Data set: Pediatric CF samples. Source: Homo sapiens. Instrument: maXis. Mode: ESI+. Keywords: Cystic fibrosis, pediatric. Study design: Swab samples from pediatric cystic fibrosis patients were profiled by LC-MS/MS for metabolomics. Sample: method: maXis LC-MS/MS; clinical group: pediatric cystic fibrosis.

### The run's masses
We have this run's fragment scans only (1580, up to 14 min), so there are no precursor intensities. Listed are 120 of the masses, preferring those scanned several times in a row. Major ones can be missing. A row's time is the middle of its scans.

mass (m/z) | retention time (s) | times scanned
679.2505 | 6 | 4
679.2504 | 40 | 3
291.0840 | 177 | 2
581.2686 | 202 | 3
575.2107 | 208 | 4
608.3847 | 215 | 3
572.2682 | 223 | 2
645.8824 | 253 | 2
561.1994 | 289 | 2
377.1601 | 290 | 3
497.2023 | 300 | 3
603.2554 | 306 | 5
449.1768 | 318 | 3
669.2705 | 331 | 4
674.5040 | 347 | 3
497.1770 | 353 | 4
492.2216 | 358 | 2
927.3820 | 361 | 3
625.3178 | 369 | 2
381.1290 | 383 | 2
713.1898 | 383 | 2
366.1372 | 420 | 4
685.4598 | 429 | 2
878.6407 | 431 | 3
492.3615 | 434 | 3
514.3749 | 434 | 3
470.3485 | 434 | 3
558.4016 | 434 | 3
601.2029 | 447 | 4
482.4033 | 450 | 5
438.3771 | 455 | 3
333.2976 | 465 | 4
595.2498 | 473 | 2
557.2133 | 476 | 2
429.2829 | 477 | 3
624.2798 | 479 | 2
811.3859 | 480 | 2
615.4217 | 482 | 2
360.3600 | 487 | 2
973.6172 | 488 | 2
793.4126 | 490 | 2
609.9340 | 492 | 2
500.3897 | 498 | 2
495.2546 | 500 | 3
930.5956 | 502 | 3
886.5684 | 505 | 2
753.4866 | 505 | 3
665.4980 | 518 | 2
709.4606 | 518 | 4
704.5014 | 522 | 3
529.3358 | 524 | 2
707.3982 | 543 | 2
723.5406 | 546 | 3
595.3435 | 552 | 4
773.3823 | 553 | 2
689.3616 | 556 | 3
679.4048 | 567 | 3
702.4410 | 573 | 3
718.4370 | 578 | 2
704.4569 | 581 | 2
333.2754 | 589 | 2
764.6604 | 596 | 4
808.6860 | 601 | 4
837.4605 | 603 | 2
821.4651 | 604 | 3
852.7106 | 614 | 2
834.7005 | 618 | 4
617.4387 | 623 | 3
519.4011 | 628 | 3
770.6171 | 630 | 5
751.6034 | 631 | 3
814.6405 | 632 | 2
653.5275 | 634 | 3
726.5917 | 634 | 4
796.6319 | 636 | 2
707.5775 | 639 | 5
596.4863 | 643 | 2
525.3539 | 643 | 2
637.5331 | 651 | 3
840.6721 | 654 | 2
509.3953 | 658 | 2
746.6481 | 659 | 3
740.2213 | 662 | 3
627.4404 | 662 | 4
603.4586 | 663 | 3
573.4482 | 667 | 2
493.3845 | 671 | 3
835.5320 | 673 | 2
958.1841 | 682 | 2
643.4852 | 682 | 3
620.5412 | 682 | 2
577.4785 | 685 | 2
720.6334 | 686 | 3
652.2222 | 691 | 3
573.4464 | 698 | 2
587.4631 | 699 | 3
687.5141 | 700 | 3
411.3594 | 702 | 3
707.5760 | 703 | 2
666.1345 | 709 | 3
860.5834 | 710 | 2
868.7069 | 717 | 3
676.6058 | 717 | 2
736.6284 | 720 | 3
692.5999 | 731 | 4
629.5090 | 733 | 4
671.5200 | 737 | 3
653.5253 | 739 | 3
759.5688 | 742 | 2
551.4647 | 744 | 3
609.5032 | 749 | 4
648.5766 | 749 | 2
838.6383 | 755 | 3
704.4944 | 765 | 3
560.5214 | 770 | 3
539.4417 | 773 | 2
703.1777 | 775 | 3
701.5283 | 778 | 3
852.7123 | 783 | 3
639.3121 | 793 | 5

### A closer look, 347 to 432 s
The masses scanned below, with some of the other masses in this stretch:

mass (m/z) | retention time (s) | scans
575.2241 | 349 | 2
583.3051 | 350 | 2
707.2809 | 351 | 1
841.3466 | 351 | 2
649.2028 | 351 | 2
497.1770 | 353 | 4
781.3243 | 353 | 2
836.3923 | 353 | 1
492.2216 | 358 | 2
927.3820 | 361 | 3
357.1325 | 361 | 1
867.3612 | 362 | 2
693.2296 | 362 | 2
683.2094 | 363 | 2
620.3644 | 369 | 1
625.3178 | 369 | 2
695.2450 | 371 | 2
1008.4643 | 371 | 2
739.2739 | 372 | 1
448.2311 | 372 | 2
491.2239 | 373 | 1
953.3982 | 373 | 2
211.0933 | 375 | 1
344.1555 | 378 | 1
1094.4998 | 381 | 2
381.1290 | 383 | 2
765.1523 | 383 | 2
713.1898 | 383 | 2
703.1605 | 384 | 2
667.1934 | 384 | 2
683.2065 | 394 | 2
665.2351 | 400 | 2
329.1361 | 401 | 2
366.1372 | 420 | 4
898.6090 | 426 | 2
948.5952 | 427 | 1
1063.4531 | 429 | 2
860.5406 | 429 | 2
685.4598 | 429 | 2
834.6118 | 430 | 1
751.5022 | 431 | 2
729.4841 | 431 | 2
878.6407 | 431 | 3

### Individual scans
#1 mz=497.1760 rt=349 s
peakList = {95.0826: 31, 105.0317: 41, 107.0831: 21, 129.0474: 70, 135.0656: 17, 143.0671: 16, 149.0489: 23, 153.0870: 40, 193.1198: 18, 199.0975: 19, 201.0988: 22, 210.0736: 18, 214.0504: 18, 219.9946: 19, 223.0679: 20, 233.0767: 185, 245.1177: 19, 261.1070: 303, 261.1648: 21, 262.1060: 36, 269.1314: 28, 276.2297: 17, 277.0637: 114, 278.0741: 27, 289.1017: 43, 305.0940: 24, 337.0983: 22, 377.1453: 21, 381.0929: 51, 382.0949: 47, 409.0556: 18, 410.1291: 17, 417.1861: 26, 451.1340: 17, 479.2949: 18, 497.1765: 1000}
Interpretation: Ion formula probably C25H30NaO9+. This scan alone may not settle the call.

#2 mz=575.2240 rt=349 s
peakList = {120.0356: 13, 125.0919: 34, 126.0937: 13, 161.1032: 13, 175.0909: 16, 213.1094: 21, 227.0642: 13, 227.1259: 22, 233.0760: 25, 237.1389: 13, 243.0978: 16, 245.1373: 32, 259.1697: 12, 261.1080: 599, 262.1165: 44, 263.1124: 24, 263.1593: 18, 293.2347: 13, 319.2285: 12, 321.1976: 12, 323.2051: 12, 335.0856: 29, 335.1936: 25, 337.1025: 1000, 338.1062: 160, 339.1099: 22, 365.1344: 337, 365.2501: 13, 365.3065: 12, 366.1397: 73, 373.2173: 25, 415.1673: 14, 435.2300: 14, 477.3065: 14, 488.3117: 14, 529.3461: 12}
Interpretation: Ion C31H36NaO9+, likely [M+Na]+ of C31H36O9; structure open. Confidence 0.77.
Peaks:
261.1080 C13H18NaO4+
337.1025 C18H18NaO5+
365.1344 C20H22NaO5+

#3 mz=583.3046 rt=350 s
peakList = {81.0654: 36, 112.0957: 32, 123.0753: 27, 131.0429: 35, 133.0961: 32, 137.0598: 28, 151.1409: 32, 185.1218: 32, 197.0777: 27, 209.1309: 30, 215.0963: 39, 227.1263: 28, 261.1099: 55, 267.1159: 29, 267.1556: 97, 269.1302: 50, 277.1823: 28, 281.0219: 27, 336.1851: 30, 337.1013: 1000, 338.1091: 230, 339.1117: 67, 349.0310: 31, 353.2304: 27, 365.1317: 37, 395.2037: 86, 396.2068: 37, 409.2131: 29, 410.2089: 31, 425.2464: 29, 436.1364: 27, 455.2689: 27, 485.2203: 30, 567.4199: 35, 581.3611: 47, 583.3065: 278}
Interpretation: Ion formula probably C28H48NaO11+. Another ion of the same compound would help confirm this. Much of the strong signal is not assigned to this ion.

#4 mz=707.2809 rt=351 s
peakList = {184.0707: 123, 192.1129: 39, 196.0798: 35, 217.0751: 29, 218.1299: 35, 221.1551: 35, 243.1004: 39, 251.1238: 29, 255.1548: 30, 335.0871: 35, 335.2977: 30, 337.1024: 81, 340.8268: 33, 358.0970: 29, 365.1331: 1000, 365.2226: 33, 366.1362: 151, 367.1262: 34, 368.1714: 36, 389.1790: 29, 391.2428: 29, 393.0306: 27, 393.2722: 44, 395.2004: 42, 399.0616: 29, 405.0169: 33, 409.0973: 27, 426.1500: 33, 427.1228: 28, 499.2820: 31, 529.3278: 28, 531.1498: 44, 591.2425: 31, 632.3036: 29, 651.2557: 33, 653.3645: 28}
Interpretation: Ion formula probably C40H44NaO10+. Confidence 0.60.
Peaks:
337.1024 C18H18NaO5+
395.2004 C28H27O2+

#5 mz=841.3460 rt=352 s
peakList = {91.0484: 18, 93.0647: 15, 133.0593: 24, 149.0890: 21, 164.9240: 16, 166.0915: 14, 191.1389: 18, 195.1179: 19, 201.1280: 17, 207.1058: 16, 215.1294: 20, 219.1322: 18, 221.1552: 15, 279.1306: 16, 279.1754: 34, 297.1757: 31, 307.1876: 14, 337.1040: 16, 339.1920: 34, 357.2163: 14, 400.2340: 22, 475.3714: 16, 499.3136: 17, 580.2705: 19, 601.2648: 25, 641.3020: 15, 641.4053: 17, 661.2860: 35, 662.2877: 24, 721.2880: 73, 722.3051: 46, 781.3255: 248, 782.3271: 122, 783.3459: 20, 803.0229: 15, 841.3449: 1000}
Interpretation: Ion formula probably C38H58NaO19+. This scan alone may not settle the call. Confidence 0.82.
Peaks:
307.1876 C16H28NaO4+
337.1040 C18H18NaO5+
339.1920 C20H28NaO3+
357.2163 C24H30NaO+
601.2648 C23H46NaO16+
641.3020 C28H49O16+
841.3449 precursor

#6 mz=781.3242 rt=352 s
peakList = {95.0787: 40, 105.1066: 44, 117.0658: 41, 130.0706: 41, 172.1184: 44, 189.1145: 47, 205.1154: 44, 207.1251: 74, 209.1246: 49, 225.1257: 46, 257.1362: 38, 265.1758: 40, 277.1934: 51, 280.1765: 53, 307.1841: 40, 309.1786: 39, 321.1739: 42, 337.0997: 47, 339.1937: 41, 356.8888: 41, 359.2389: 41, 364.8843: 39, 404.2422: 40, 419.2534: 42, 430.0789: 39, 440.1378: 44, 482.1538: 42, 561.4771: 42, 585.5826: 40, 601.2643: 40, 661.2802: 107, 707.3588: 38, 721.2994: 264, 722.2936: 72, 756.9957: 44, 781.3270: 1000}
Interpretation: Ion formula probably C36H54NaO17+. This scan alone may not settle the call.

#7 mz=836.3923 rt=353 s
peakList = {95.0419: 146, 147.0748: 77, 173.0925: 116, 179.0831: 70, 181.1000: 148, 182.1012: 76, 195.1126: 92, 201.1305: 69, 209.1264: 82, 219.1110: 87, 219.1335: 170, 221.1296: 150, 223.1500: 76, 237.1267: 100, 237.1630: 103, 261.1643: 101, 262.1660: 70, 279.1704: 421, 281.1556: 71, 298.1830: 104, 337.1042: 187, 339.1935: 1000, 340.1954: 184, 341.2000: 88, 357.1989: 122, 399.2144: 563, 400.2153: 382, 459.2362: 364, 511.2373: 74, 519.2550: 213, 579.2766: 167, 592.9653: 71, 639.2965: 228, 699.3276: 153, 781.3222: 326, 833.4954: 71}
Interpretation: Ion formula probably C38H62NO19+. Another ion of the same compound would help confirm this. Confidence 0.64.
Peaks:
181.1000 C14H13+
182.1012 C6H16NO5+
237.1267 C17H17O+
237.1630 C18H21+
261.1643 C20H21+
339.1935 C22H27O3+
399.2144 C24H31O5+
400.2153 C16H34NO10+
459.2362 C26H35O7+
511.2373 C22H39O13+
519.2550 C28H39O9+
579.2766 C30H43O11+
639.2965 C32H47O13+ (C6H15NO6 lost)
699.3276 C30H53NO17+•

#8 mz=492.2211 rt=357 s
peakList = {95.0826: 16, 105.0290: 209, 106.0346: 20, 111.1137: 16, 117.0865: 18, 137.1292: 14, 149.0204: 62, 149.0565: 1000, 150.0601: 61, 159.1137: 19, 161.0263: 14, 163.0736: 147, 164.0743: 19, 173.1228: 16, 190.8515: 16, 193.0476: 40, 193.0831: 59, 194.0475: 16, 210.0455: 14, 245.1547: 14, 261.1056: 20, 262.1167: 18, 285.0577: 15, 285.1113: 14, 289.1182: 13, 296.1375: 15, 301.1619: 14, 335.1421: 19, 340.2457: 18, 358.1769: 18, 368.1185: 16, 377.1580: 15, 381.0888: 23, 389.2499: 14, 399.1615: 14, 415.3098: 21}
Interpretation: Ion formula probably C26H30N5O5+. Another ion of the same compound would help confirm this.

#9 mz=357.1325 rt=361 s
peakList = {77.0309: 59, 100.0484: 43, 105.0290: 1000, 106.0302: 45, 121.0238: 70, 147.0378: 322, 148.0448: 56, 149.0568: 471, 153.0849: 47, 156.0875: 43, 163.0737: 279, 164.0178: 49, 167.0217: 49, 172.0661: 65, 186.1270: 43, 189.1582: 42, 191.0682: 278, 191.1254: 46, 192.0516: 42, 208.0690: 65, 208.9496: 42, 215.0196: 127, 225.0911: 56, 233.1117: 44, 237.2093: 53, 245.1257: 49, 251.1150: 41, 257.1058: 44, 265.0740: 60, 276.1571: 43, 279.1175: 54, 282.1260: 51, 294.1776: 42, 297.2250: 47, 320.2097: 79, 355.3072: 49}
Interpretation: The ion is C20H21O6+. This scan alone may not settle the call. Much of the strong signal is not assigned to this ion.

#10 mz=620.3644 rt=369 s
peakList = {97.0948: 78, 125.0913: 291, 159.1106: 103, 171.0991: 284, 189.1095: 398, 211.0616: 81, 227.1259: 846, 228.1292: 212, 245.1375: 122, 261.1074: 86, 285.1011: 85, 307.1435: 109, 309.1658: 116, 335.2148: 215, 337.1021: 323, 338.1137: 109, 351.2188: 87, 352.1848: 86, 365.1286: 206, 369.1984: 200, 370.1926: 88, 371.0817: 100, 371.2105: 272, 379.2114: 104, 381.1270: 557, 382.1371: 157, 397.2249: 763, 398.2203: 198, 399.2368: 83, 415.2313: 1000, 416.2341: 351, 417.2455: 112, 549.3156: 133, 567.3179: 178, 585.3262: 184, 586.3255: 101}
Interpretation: Ion formula probably C30H54NO12+.

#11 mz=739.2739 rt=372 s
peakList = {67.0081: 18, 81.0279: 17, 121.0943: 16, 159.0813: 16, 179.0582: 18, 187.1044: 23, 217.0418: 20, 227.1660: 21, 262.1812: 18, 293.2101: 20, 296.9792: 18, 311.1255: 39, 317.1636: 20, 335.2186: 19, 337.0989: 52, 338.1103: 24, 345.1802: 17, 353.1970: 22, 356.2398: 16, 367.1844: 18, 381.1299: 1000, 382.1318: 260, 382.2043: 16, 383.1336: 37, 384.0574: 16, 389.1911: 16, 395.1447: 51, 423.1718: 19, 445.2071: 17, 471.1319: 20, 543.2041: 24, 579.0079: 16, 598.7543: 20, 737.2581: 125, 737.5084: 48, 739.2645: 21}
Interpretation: The ion is C40H44NaO12+. Confidence 0.95.
Peaks:
381.1299 C20H22NaO6+
395.1447 C21H24NaO6+
739.2645 precursor

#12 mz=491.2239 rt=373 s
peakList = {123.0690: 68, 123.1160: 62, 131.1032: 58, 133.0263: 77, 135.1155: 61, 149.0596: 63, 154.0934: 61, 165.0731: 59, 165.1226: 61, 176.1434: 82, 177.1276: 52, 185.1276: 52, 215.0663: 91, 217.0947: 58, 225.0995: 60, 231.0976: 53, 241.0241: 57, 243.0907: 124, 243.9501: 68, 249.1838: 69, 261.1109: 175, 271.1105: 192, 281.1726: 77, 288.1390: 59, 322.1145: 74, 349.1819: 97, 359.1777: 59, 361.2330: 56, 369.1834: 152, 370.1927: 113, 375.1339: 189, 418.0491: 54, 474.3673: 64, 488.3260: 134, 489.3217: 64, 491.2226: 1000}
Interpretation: By mass alone: 165.1226 C6H17N2O3+, 123.1160 C9H15+.

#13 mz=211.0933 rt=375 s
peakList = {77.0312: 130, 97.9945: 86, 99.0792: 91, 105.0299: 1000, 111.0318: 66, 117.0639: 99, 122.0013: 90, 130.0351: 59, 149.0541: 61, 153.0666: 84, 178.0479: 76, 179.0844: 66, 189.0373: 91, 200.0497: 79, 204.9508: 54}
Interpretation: Ion formula probably C9H16NaO4+. Confidence 0.79.
Peaks:
99.0792 C6H11O+ (C3H5NaO3 lost)
105.0299 C5H6NaO+ (C4H10O3 lost)

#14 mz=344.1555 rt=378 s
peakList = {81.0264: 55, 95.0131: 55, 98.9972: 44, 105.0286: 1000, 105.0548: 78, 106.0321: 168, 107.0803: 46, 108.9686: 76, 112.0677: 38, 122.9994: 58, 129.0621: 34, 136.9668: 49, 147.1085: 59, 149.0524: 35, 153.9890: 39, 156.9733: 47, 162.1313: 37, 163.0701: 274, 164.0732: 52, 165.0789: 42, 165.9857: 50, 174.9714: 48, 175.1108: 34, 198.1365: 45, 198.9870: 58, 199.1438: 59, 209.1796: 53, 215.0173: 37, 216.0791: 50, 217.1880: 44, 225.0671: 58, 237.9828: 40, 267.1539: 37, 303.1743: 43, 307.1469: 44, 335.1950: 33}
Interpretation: Ion formula probably C20H23O5+. The selected precursor is its M+1 isotope peak.

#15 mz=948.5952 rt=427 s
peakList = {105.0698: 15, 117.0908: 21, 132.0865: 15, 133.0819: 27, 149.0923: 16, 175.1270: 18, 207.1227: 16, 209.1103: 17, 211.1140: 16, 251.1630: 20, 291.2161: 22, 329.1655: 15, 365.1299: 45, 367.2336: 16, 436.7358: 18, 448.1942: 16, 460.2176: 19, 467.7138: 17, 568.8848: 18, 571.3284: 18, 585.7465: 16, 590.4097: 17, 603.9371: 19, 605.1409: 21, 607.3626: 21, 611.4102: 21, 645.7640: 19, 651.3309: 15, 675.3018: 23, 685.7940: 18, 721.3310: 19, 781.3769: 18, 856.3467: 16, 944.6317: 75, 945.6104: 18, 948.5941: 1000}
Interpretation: By mass alone: 117.0908 C6H13O2+, 105.0698 C8H9+.

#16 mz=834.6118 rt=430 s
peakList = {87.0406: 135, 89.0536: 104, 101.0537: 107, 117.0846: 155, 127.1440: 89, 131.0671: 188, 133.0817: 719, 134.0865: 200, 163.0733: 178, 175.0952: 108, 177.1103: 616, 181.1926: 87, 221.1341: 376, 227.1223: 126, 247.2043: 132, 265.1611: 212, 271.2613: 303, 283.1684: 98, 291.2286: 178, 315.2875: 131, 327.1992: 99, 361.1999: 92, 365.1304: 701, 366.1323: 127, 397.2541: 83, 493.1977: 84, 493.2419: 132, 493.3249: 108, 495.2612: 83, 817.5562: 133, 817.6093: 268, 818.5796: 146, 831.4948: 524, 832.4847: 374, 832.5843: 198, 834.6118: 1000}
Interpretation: Ion formula probably C41H88NO15+. This scan alone may not settle the call. Much of the strong signal is not assigned to this ion.

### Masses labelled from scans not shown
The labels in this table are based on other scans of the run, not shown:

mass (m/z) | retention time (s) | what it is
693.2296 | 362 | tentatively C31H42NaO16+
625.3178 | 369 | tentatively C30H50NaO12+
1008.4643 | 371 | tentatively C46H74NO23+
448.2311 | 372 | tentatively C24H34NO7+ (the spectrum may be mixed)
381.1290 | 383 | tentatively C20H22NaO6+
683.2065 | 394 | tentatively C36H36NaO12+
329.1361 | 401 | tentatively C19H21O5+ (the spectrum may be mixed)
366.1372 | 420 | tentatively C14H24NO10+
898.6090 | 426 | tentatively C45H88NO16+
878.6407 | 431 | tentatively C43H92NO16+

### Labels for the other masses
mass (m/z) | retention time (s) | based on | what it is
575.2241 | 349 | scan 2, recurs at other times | probably C31H36O9 [M+Na]+ (perhaps background, or a peak's tail)
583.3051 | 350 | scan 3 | tentatively C28H48NaO11+ (the spectrum may be mixed)
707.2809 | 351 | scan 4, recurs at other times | tentatively C40H44NaO10+ (perhaps background, or a peak's tail)
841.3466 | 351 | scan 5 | tentatively C38H58NaO19+
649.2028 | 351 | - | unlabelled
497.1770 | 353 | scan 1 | tentatively C25H30NaO9+
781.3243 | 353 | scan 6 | tentatively C36H54NaO17+
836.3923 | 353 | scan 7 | tentatively C38H62NO19+
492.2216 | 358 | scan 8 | tentatively C26H30N5O5+
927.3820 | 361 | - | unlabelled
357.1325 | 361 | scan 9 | probably C20H21O6+ (the spectrum may be mixed)
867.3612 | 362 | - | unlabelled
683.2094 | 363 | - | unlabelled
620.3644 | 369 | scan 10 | tentatively C30H54NO12+
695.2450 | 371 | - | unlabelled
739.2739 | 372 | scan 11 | C40H44NaO12+
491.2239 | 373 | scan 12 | unlabelled
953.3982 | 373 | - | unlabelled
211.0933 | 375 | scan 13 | tentatively C9H16NaO4+
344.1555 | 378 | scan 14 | perhaps an isotope peak of C20H23O5+
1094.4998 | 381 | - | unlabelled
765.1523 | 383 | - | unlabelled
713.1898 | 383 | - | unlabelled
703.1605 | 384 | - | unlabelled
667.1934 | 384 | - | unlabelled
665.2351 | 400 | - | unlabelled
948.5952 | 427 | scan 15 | unlabelled
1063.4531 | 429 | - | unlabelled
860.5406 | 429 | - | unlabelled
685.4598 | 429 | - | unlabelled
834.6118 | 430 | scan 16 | tentatively C41H88NO15+ (the spectrum may be mixed)
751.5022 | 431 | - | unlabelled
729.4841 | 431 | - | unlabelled